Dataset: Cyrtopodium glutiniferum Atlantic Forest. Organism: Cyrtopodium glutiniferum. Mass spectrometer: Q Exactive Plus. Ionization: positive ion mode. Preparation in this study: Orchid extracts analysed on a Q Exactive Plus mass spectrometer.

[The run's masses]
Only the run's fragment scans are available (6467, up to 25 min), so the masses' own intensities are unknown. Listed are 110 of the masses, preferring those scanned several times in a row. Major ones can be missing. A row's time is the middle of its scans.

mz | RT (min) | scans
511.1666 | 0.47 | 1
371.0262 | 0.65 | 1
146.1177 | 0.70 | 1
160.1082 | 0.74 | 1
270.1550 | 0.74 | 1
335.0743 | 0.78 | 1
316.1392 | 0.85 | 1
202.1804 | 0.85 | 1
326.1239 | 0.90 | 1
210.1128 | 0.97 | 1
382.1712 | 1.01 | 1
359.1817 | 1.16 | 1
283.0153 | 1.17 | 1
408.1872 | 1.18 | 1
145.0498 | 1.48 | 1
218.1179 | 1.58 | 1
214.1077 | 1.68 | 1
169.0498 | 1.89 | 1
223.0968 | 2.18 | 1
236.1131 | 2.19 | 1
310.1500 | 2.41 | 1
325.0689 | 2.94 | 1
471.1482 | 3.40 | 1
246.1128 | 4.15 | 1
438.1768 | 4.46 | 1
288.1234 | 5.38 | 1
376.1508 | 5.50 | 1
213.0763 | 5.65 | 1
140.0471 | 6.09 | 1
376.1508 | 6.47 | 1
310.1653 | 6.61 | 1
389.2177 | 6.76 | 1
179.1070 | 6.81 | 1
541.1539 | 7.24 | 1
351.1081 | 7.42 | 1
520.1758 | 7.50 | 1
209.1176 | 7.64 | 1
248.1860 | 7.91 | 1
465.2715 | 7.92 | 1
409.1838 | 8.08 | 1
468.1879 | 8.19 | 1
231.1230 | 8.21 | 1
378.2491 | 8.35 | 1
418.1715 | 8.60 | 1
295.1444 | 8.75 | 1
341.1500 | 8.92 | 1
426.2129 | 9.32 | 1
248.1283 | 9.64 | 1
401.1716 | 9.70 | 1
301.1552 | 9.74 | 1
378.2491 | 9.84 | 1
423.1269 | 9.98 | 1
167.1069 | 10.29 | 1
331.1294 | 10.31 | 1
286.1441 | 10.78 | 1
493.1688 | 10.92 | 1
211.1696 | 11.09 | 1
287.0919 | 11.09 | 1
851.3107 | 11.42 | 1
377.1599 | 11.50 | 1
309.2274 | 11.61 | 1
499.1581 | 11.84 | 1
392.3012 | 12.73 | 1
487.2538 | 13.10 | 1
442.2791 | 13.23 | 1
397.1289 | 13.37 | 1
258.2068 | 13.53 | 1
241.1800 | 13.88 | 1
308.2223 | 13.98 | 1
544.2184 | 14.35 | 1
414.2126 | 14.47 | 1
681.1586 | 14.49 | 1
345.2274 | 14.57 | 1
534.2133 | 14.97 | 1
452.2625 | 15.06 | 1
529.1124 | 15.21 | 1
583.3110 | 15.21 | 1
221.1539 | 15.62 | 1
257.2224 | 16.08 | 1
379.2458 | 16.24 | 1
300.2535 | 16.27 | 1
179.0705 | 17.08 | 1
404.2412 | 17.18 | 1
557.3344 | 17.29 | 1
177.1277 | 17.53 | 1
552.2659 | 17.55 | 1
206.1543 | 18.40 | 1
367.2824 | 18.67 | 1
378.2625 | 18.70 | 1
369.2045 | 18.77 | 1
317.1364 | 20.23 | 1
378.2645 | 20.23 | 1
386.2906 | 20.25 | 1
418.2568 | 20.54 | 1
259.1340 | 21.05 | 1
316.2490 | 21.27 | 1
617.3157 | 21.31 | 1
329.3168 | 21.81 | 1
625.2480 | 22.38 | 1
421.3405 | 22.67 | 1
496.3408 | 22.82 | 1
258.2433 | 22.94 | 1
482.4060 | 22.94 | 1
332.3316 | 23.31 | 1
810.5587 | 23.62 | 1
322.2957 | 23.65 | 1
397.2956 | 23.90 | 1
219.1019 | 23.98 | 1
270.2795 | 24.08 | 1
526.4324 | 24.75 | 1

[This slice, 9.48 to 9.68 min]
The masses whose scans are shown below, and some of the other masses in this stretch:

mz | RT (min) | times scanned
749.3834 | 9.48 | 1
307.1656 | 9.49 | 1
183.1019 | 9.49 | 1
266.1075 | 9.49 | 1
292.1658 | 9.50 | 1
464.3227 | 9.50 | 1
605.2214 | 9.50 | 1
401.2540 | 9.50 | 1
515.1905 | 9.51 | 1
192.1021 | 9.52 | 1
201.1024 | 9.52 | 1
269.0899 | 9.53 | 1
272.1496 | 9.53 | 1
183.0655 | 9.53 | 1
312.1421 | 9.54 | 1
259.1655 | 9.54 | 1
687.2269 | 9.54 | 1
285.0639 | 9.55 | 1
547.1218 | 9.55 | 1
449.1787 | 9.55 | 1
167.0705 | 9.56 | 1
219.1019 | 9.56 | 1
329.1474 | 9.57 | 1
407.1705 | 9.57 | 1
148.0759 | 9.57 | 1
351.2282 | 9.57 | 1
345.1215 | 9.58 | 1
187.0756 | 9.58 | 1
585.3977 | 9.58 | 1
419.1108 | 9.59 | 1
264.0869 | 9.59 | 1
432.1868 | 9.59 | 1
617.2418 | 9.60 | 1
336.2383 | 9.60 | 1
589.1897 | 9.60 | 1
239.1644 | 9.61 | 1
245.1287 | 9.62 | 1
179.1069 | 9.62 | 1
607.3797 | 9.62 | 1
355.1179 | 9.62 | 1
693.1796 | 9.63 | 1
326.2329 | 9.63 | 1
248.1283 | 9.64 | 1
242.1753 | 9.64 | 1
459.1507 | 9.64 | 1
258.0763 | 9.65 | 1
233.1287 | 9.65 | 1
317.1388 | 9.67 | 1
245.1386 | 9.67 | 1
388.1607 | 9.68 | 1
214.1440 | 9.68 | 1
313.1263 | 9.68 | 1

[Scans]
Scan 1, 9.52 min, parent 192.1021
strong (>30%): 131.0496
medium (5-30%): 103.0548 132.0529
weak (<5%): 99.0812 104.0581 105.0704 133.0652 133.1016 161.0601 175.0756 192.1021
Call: Composition C11H14NO2+; not identified further. (p = 1.00).
Assigned peaks: m/z 192.1021 precursor; m/z 131.0496 C9H7O+ loss of C2H7NO; m/z 103.0548 C8H7+ loss of C3H7NO2

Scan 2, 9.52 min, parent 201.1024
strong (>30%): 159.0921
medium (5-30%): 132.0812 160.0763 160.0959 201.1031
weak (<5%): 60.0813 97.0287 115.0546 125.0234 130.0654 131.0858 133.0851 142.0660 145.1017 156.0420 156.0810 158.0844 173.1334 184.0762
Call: Composition C12H13N2O+; not identified further. (p = 0.99).
Assigned peaks: m/z 201.1031 precursor; m/z 160.0763 C10H10NO+ loss of C2H3N; m/z 159.0921 C10H11N2+ loss of C2H2O; m/z 132.0812 C9H10N+ loss of C3H3NO

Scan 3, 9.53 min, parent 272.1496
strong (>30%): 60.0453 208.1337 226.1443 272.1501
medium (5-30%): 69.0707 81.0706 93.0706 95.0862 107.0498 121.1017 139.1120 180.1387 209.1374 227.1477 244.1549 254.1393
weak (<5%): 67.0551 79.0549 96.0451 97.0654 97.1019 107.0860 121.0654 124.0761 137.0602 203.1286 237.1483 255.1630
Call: Composition C13H22NO5+; not identified further. (p = 0.99).
Assigned peaks: m/z 272.1501 precursor; m/z 254.1393 C13H20NO4+ loss of H2O; m/z 244.1549 C12H22NO4+ loss of CO; m/z 226.1443 C12H20NO3+ loss of CH2O2; m/z 208.1337 C12H18NO2+ loss of CH2O2 + H2O; m/z 203.1286 C10H19O4+ loss of C3H3NO; m/z 180.1387 C11H18NO+ loss of C2H4O4; m/z 139.1120 C9H15O+ loss of C4H7NO4; m/z 137.0602 C8H9O2+ loss of C5H13NO3; m/z 121.1017 C9H13+ loss of C4H9NO5; m/z 107.0498 C7H7O+ loss of C6H15NO4; m/z 96.0451 C5H6NO+ loss of C8H16O4; m/z 95.0862 C7H11+ loss of C6H11NO5; m/z 93.0706 C7H9+ loss of C6H13NO5; m/z 81.0706 C6H9+ loss of C7H13NO5; m/z 69.0707 C5H9+; m/z 60.0453 C2H6NO+

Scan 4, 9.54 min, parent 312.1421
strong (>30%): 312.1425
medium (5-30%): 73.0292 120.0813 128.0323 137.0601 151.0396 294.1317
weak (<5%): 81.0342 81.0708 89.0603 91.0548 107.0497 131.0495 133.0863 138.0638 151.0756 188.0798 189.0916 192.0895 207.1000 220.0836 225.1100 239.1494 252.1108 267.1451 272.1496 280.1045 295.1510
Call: C13H23NNaO6+; most likely C13H23NO6 as [M+Na]+. No structure assigned. (p = 0.95).
Assigned peaks: m/z 312.1425 precursor; m/z 294.1317 C13H21NNaO5+ loss of H2O; m/z 225.1100 C10H18NaO4+ loss of C3H5NO2; m/z 220.0836 C8H14NO6+ loss of C5H9Na; m/z 207.1000 C10H16NaO3+ loss of C3H7NO3; m/z 189.0916 C12H13O2+; m/z 151.0756 C9H11O2+; m/z 151.0396 C8H7O3+; m/z 137.0601 C8H9O2+; m/z 133.0863 C6H13O3+ loss of C7H10NNaO3; m/z 131.0495 C9H7O+; m/z 128.0323 C3H7NNaO3+ loss of C10H16O3; m/z 120.0813 C8H10N+; m/z 107.0497 C7H7O+; m/z 91.0548 C7H7+; m/z 89.0603 C4H9O2+; m/z 81.0708 C6H9+; m/z 81.0342 C5H5O+; m/z 73.0292 C3H5O2+
Chance of each structure for C13H23NO6 [M+Na]+: 18% O=C(O)CCCCCCCCC(=O)NC(CO)C(=O)O (in silico); 82% other

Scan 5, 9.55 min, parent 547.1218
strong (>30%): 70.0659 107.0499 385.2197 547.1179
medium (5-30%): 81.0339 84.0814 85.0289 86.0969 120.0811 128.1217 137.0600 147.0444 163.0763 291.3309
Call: Fragments with one fitting formula: 120.0811 C8H10N+, 107.0499 C7H7O+, 86.0969 C5H12N+, 85.0289 C4H5O2+, 84.0814 C5H10N+, 81.0339 C5H5O+, 70.0659 C4H8N+. Often a marker: 86.0969 (leucine or isoleucine immonium), 84.0814 (lysine or pipecolate immonium), 70.0659 (proline immonium); isomers are possible.

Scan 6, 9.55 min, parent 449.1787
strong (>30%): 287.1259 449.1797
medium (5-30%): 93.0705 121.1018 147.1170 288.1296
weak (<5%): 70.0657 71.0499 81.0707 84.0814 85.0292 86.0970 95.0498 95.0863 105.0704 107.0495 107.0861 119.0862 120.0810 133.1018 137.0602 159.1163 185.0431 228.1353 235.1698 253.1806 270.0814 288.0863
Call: C21H30NaO9+; most likely C21H30O9 as [M+Na]+. No structure assigned. (p = 0.97).
Assigned peaks: m/z 449.1797 precursor; m/z 287.1259 C15H20NaO4+ loss of C6H10O5; m/z 147.1170 C11H15+; m/z 121.1018 C9H13+; m/z 107.0495 C7H7O+; m/z 105.0704 C8H9+; m/z 93.0705 C7H9+

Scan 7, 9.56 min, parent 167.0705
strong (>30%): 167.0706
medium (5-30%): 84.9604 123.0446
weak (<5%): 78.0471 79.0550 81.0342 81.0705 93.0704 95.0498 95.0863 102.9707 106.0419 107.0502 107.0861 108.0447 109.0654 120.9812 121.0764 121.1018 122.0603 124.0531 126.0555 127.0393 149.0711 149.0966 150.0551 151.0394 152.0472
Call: Composition C9H11O3+; not identified further. Possibly formed in the source. (p = 1.00).
Assigned peaks: m/z 167.0706 precursor; m/z 152.0472 C8H8O3+•; m/z 151.0394 C8H7O3+ loss of CH4; m/z 127.0393 C6H7O3+ loss of C3H4; m/z 124.0531 C7H8O2+•; m/z 123.0446 C7H7O2+ loss of C2H4O; m/z 109.0654 C7H9O+ loss of C2H2O2; m/z 107.0502 C7H7O+ loss of C2H4O2; m/z 106.0419 C7H6O+•; m/z 95.0863 C7H11+ loss of C2O3; m/z 95.0498 C6H7O+ loss of C3H4O2; m/z 93.0704 C7H9+ loss of C2H2O3; m/z 81.0705 C6H9+ loss of C3H2O3; m/z 81.0342 C5H5O+ loss of C4H6O2; m/z 79.0550 C6H7+ loss of C3H4O3; m/z 78.0471 C6H6+•

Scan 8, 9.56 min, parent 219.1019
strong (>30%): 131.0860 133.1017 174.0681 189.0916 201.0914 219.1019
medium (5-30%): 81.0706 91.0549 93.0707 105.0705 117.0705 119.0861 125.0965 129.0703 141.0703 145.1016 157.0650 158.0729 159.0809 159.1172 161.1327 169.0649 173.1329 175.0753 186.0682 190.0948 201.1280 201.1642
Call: Composition C13H15O3+; not identified further. (p = 1.00).
Assigned peaks: m/z 219.1019 precursor; m/z 201.0914 C13H13O2+ loss of H2O; m/z 189.0916 C12H13O2+ loss of CH2O; m/z 186.0682 C12H10O2+•; m/z 175.0753 C11H11O2+ loss of C2H4O; m/z 174.0681 C11H10O2+•; m/z 169.0649 C12H9O+; m/z 159.0809 C11H11O+ loss of C2H4O2; m/z 158.0729 C11H10O+•; m/z 157.0650 C11H9O+ loss of C2H6O2; m/z 145.1016 C11H13+ loss of C2H2O3; m/z 141.0703 C11H9+ loss of C2H6O3; m/z 133.1017 C10H13+ loss of C3H2O3; m/z 131.0860 C10H11+ loss of C3H4O3; m/z 129.0703 C10H9+ loss of C3H6O3; m/z 119.0861 C9H11+ loss of C4H4O3; m/z 117.0705 C9H9+ loss of C4H6O3; m/z 105.0705 C8H9+ loss of C5H6O3; m/z 93.0707 C7H9+ loss of C6H6O3; m/z 91.0549 C7H7+ loss of C6H8O3; m/z 81.0706 C6H9+ loss of C7H6O3

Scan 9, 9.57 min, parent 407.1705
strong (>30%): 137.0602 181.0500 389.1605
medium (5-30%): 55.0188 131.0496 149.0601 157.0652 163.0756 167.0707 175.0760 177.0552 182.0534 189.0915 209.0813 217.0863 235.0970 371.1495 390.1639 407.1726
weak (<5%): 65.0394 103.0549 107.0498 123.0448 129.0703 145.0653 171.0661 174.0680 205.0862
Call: C21H27O8+; most likely C21H26O8 as [M+H]+. No structure assigned. (p = 1.00).
Assigned peaks: m/z 407.1726 precursor; m/z 389.1605 C21H25O7+ loss of H2O; m/z 235.0970 C13H15O4+ loss of C8H12O4; m/z 217.0863 C13H13O3+ loss of C8H14O5; m/z 209.0813 C11H13O4+ loss of C10H14O4; m/z 189.0915 C12H13O2+; m/z 181.0500 C9H9O4+; m/z 177.0552 C10H9O3+; m/z 175.0760 C11H11O2+; m/z 167.0707 C9H11O3+; m/z 163.0756 C10H11O2+; m/z 157.0652 C11H9O+; m/z 149.0601 C9H9O2+; m/z 137.0602 C8H9O2+; m/z 131.0496 C9H7O+; m/z 129.0703 C10H9+; m/z 107.0498 C7H7O+; m/z 103.0549 C8H7+; m/z 55.0188 C3H3O+
Chance of each structure for C21H26O8 [M+H]+: 18% COc1cc(CC(CO)C(CO)C(=O)c2cc(OC)c(O)c(OC)c2)ccc1O (in silico); 82% other

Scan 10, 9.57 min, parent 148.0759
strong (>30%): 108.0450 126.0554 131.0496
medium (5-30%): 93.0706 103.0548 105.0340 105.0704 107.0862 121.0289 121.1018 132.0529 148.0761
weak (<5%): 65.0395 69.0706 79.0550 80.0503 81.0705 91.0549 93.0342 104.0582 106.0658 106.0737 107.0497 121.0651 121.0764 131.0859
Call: Composition C9H10NO+; not identified further. (p = 0.97).
Assigned peaks: m/z 148.0761 precursor; m/z 131.0496 C9H7O+ loss of NH3; m/z 108.0450 C6H6NO+ loss of C3H4; m/z 105.0704 C8H9+ loss of HNCO; m/z 105.0340 C7H5O+ loss of C2H5N; m/z 103.0548 C8H7+ loss of CH3NO; m/z 93.0706 C7H9+ loss of C2HNO
Chance of each structure for C9H11NO2 [M+H-H2O]+: 21% 2-ethoxybenzamide, CCOc1ccccc1C(N)=O; 79% other

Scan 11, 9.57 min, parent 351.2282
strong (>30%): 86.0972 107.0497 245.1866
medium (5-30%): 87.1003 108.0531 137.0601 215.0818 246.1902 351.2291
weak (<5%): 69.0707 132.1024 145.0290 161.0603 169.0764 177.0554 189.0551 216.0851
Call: C19H31N2O4+; most likely C19H30N2O4 as [M+H]+. No structure assigned. (p = 0.99).
Assigned peaks: m/z 351.2291 precursor; m/z 245.1866 C12H25N2O3+ loss of C7H6O; m/z 177.0554 C10H9O3+ loss of C9H22N2O; m/z 137.0601 C8H9O2+; m/z 107.0497 C7H7O+; m/z 86.0972 C5H12N+; m/z 69.0707 C5H9+

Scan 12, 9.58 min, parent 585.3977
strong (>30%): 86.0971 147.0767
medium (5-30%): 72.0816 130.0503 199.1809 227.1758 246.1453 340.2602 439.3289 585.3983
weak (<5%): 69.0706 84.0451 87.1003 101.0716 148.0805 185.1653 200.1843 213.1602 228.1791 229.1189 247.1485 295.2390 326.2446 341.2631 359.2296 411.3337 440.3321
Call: C28H53N6O7+; most likely C28H52N6O7 as [M+H]+. No structure assigned. (p = 1.00). Likely class: Carboxylic acids and derivatives.
Assigned peaks: m/z 585.3983 precursor; m/z 439.3289 C23H43N4O4+ loss of C5H10N2O3; m/z 359.2296 C16H31N4O5+; m/z 246.1453 C10H20N3O4+; m/z 227.1758 C12H23N2O2+; m/z 199.1809 C11H23N2O+; m/z 185.1653 C10H21N2O+; m/z 147.0767 C5H11N2O3+; m/z 130.0503 C5H8NO3+; m/z 86.0971 C5H12N+; m/z 72.0816 C4H10N+

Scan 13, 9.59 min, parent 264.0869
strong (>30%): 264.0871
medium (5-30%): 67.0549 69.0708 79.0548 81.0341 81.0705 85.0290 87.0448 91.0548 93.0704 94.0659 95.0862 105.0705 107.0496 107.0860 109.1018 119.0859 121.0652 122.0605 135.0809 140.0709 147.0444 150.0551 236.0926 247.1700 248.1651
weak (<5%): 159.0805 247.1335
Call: Composition C13H14NO5+; not identified further. (p = 0.96).
Assigned peaks: m/z 264.0871 precursor; m/z 236.0926 C12H14NO4+ loss of CO; m/z 159.0805 C11H11O+ loss of C2H3NO4; m/z 150.0551 C8H8NO2+ loss of C5H6O3; m/z 147.0444 C9H7O2+ loss of C4H7NO3; m/z 140.0709 C7H10NO2+ loss of C6H4O3; m/z 135.0809 C9H11O+ loss of C4H3NO4; m/z 122.0605 C7H8NO+ loss of C6H6O4; m/z 121.0652 C8H9O+ loss of C5H5NO4; m/z 119.0859 C9H11+ loss of C4H3NO5; m/z 107.0860 C8H11+ loss of C5H3NO5; m/z 107.0496 C7H7O+ loss of C6H7NO4; m/z 105.0705 C8H9+ loss of C5H5NO5; m/z 95.0862 C7H11+ loss of C6H3NO5; m/z 94.0659 C6H8N+ loss of C7H6O5; m/z 93.0704 C7H9+ loss of C6H5NO5; m/z 91.0548 C7H7+ loss of C6H7NO5; m/z 87.0448 C4H7O2+ loss of C9H7NO3; m/z 85.0290 C4H5O2+ loss of C9H9NO3; m/z 81.0705 C6H9+ loss of C7H5NO5; m/z 81.0341 C5H5O+ loss of C8H9NO4; m/z 79.0548 C6H7+ loss of C7H7NO5; m/z 69.0708 C5H9+ loss of C8H5NO5; m/z 67.0549 C5H7+ loss of C8H7NO5

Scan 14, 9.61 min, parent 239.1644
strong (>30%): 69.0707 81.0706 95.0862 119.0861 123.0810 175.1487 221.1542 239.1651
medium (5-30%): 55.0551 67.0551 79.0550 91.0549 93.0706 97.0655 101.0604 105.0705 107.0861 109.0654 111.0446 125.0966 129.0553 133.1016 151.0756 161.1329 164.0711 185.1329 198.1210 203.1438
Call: Composition C14H23O3+; not identified further. (p = 1.00).
Assigned peaks: m/z 239.1651 precursor; m/z 221.1542 C14H21O2+ loss of H2O; m/z 203.1438 C14H19O+ loss of 2 H2O; m/z 185.1329 C14H17+ loss of 3 H2O; m/z 175.1487 C13H19+ loss of CH2O2 + H2O; m/z 161.1329 C12H17+ loss of C2H6O3; m/z 151.0756 C9H11O2+ loss of C5H12O; m/z 133.1016 C10H13+ loss of C4H10O3; m/z 129.0553 C6H9O3+ loss of C8H14; m/z 125.0966 C8H13O+ loss of C6H10O2; m/z 123.0810 C8H11O+ loss of C6H12O2; m/z 119.0861 C9H11+ loss of C5H12O3; m/z 111.0446 C6H7O2+ loss of C8H16O; m/z 109.0654 C7H9O+ loss of C7H14O2; m/z 107.0861 C8H11+ loss of C6H12O3; m/z 105.0705 C8H9+ loss of C6H14O3; m/z 101.0604 C5H9O2+ loss of C9H14O; m/z 97.0655 C6H9O+ loss of C8H14O2; m/z 95.0862 C7H11+ loss of C7H12O3; m/z 93.0706 C7H9+ loss of C7H14O3; m/z 91.0549 C7H7+ loss of C7H16O3; m/z 81.0706 C6H9+ loss of C8H14O3; m/z 79.0550 C6H7+ loss of C8H16O3; m/z 69.0707 C5H9+ loss of C9H14O3; m/z 67.0551 C5H7+ loss of C9H16O3; m/z 55.0551 C4H7+ loss of C10H16O3

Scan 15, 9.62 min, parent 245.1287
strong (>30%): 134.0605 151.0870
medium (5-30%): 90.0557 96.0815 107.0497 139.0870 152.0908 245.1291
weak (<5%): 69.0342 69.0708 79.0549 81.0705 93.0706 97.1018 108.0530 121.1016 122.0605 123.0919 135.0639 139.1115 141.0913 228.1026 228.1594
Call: Composition C14H17N2O2+; not identified further. (p = 1.00).
Assigned peaks: m/z 245.1291 precursor; m/z 151.0870 C8H11N2O+ loss of C6H6O; m/z 139.0870 C7H11N2O+ loss of C7H6O; m/z 134.0605 C8H8NO+ loss of C6H9NO; m/z 107.0497 C7H7O+ loss of C7H10N2O; m/z 96.0815 C6H10N+ loss of C8H7NO2; m/z 90.0557 C3H8NO2+ loss of C11H9N

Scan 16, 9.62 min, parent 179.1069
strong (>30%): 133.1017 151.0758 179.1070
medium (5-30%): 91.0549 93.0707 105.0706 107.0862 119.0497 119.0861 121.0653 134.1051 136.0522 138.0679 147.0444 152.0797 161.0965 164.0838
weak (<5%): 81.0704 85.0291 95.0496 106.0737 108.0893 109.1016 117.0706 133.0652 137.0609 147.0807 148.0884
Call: Composition C11H15O2+; not identified further. (p = 1.00).
Assigned peaks: m/z 179.1070 precursor; m/z 164.0838 C10H12O2+•; m/z 161.0965 C11H13O+ loss of H2O; m/z 151.0758 C9H11O2+ loss of C2H4; m/z 147.0807 C10H11O+ loss of CH4O; m/z 138.0679 C8H10O2+•; m/z 137.0609 C8H9O2+ loss of C3H6; m/z 136.0522 C8H8O2+•; m/z 133.1017 C10H13+ loss of CH2O2; m/z 133.0652 C9H9O+ loss of C2H6O; m/z 121.0653 C8H9O+ loss of C3H6O; m/z 119.0861 C9H11+ loss of C2H4O2; m/z 119.0497 C8H7O+ loss of C3H8O; m/z 117.0706 C9H9+ loss of C2H6O2; m/z 109.1016 C8H13+ loss of C3H2O2; m/z 107.0862 C8H11+ loss of C3H4O2; m/z 105.0706 C8H9+ loss of C3H6O2; m/z 95.0496 C6H7O+ loss of C5H8O; m/z 93.0707 C7H9+ loss of C4H6O2; m/z 91.0549 C7H7+ loss of C4H8O2; m/z 85.0291 C4H5O2+ loss of C7H10; m/z 81.0704 C6H9+ loss of C5H6O2

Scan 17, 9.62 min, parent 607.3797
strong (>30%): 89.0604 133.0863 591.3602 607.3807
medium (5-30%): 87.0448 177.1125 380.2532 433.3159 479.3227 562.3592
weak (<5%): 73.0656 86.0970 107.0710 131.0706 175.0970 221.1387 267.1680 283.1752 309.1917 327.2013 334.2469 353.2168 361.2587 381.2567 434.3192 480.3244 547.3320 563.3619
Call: Elutes with scan 12, and together they fit one molecule, C28H52N6O7, as [M+H]+ there and [M+Na]+ here. The ion is then C28H52N6NaO7+.
Assigned peaks: m/z 607.3807 precursor; m/z 562.3592 C27H49N5NaO6+ loss of CH3NO; m/z 479.3227 C23H44N4NaO5+ loss of C5H8N2O2; m/z 334.2469 C14H32N5O4+; m/z 267.1680 C9H23N4O5+; m/z 87.0448 C4H7O2+

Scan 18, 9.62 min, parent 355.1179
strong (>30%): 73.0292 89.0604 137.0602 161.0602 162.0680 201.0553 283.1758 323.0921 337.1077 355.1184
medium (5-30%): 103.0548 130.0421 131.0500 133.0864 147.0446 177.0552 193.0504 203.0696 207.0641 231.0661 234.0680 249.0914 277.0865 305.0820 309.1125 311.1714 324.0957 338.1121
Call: Composition C20H19O6+; not identified further. (p = 0.99).
Assigned peaks: m/z 355.1184 precursor; m/z 337.1077 C20H17O5+ loss of H2O; m/z 323.0921 C19H15O5+ loss of CH4O; m/z 305.0820 C19H13O4+; m/z 277.0865 C18H13O3+ loss of C2H6O3; m/z 249.0914 C17H13O2+ loss of C3H6O4; m/z 234.0680 C16H10O2+•; m/z 231.0661 C13H11O4+ loss of C7H8O2; m/z 201.0553 C12H9O3+ loss of C8H10O3; m/z 193.0504 C10H9O4+ loss of C10H10O2; m/z 177.0552 C10H9O3+ loss of C10H10O3; m/z 162.0680 C10H10O2+•; m/z 161.0602 C10H9O2+ loss of C10H10O4; m/z 147.0446 C9H7O2+; m/z 137.0602 C8H9O2+; m/z 131.0500 C9H7O+; m/z 130.0421 C9H6O+•; m/z 103.0548 C8H7+; m/z 89.0604 C4H9O2+; m/z 73.0292 C3H5O2+
Chance of each structure: 10% COc1cc(C2Oc3c(OC)cc(C=CC=O)cc3C2C=O)ccc1O as [M+H]+; 8% COC(=O)C=Cc1ccc2c(c1)OC(CO)C(c1ccc(O)c(OC)c1)O2 as [M+H-H2O]+; 82% other

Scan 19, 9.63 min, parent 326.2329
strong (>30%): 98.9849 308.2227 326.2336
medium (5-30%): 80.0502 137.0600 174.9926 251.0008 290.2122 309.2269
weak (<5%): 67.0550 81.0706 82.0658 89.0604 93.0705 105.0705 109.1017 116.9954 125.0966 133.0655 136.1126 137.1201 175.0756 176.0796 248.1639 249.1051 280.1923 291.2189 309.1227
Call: C18H32NO4+; most likely C18H31NO4 as [M+H]+. No structure assigned.

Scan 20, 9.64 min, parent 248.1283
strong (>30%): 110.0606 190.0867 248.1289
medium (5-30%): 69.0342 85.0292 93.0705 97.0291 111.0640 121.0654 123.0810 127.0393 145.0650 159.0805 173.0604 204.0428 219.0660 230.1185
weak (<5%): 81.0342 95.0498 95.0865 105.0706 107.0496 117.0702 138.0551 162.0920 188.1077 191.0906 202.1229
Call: Composition C14H18NO3+; not identified further. (p = 1.00).
Assigned peaks: m/z 248.1289 precursor; m/z 230.1185 C14H16NO2+ loss of H2O; m/z 190.0867 C11H12NO2+ loss of C3H6O; m/z 188.1077 C12H14NO+ loss of C2H4O2; m/z 173.0604 C11H9O2+ loss of C3H9NO; m/z 162.0920 C10H12NO+ loss of C4H6O2; m/z 159.0805 C11H11O+ loss of C3H7NO2; m/z 145.0650 C10H9O+ loss of C4H9NO2; m/z 138.0551 C7H8NO2+ loss of C7H10O; m/z 127.0393 C6H7O3+ loss of C8H11N; m/z 123.0810 C8H11O+ loss of C6H7NO2; m/z 121.0654 C8H9O+ loss of C6H9NO2; m/z 117.0702 C9H9+ loss of C5H9NO3; m/z 110.0606 C6H8NO+ loss of C8H10O2; m/z 107.0496 C7H7O+ loss of C7H11NO2; m/z 105.0706 C8H9+ loss of C6H9NO3; m/z 97.0291 C5H5O2+ loss of C9H13NO; m/z 95.0498 C6H7O+ loss of C8H11NO2; m/z 93.0705 C7H9+ loss of C7H9NO3; m/z 85.0292 C4H5O2+ loss of C10H13NO; m/z 81.0342 C5H5O+ loss of C9H13NO2; m/z 69.0342 C4H5O+ loss of C10H13NO2

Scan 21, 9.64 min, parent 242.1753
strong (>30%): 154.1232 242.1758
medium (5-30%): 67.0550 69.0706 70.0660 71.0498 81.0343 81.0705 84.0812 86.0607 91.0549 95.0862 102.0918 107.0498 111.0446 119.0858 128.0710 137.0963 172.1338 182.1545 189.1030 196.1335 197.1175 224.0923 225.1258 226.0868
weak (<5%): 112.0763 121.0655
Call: Composition C13H24NO3+; not identified further. (p = 0.95).
Assigned peaks: m/z 242.1758 precursor; m/z 197.1175 C11H17O3+ loss of C2H7N; m/z 196.1335 C11H18NO2+ loss of C2H6O; m/z 182.1545 C11H20NO+ loss of C2H4O2; m/z 172.1338 C9H18NO2+ loss of C4H6O; m/z 154.1232 C9H16NO+ loss of C4H8O2; m/z 137.0963 C9H13O+ loss of C4H11NO2; m/z 128.0710 C6H10NO2+ loss of C7H14O; m/z 121.0655 C8H9O+; m/z 119.0858 C9H11+; m/z 112.0763 C6H10NO+ loss of C7H14O2; m/z 111.0446 C6H7O2+ loss of C7H17NO; m/z 107.0498 C7H7O+; m/z 102.0918 C5H12NO+ loss of C8H12O2; m/z 95.0862 C7H11+ loss of C6H13NO3; m/z 91.0549 C7H7+; m/z 86.0607 C4H8NO+ loss of C9H16O2; m/z 84.0812 C5H10N+ loss of C8H14O3; m/z 81.0705 C6H9+ loss of C7H15NO3; m/z 81.0343 C5H5O+ loss of C8H19NO2; m/z 71.0498 C4H7O+ loss of C9H17NO2; m/z 70.0660 C4H8N+ loss of C9H16O3; m/z 69.0706 C5H9+ loss of C8H15NO3; m/z 67.0550 C5H7+ loss of C8H17NO3

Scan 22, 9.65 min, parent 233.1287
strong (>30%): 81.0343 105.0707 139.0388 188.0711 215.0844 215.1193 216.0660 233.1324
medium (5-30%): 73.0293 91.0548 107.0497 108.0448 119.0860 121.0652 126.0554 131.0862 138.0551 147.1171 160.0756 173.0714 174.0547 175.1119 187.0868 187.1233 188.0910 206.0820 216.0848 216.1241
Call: Precursor loses H2O to 215.1193, C2H7N to 188.0711, CH2O2 to 187.1233, C2H6O to 187.0868. Fragments with one fitting formula: 173.0714 C10H9N2O+, 147.1171 C11H15+, 131.0862 C10H11+, 126.0554 C6H8NO2+, 121.0652 C8H9O+, 119.0860 C9H11+, 108.0448 C6H6NO+, 107.0497 C7H7O+, 105.0707 C8H9+, 91.0548 C7H7+, 81.0343 C5H5O+. Often a marker: 91.0548 (benzyl or tropylium); isomers are possible.

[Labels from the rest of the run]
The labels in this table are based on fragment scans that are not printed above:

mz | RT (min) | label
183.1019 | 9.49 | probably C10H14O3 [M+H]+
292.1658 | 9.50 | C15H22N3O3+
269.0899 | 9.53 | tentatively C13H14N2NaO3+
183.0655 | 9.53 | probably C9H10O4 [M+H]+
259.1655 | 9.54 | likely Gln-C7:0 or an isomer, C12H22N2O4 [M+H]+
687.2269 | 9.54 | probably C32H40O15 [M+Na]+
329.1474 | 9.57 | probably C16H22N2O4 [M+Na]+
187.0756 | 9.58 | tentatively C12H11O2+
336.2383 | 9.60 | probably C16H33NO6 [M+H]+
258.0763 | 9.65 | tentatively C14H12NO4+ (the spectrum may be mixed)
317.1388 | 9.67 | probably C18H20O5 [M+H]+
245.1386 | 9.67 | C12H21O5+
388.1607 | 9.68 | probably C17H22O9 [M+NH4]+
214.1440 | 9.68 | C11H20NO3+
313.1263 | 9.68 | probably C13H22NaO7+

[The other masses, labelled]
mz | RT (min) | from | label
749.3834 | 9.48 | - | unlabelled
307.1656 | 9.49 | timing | probably [M+H]+ of the molecule that gives 329.1474 (C16H22N2O4)
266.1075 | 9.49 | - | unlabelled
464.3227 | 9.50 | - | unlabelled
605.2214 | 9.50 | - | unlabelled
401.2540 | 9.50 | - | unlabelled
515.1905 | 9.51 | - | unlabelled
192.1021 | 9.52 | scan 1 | C11H14NO2+
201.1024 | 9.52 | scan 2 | C12H13N2O+
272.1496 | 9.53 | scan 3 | C13H22NO5+
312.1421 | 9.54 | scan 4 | probably C13H23NO6 [M+Na]+
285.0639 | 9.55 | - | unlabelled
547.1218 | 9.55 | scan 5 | unlabelled
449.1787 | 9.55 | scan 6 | probably C21H30O9 [M+Na]+
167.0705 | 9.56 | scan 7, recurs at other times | C9H11O3+ (perhaps background, or a peak's tail)
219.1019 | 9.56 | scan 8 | C13H15O3+
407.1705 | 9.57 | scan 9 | probably C21H26O8 [M+H]+
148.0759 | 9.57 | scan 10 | C9H10NO+
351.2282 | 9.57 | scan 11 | probably C19H30N2O4 [M+H]+
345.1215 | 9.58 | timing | probably [M+K]+ of the molecule that gives 329.1474 (C16H22N2O4)
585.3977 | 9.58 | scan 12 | probably C28H52N6O7 [M+H]+
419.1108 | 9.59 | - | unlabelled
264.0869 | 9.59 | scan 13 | C13H14NO5+
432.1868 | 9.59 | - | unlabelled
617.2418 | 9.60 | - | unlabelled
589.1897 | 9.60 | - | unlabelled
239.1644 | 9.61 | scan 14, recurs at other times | C14H23O3+ (perhaps background, or a peak's tail)
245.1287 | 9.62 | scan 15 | C14H17N2O2+
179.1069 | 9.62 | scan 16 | C11H15O2+
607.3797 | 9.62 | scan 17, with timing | probably [M+Na]+ of the molecule that gives 585.3977 (C28H52N6O7)
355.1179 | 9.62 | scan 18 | C20H19O6+
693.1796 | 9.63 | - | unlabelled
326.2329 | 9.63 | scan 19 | probably C18H31NO4 [M+H]+
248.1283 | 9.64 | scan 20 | C14H18NO3+
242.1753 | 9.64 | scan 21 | C13H24NO3+
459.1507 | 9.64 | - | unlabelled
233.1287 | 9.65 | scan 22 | unlabelled

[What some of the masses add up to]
- At 9.57 min, 3 masses probably come from one molecule, C16H22N2O4: 329.1474 [M+Na]+, 307.1656 [M+H]+ and 345.1215 [M+K]+.
- At 9.58 min, 2 masses probably come from one molecule, C28H52N6O7: 585.3977 [M+H]+ and 607.3797 [M+Na]+.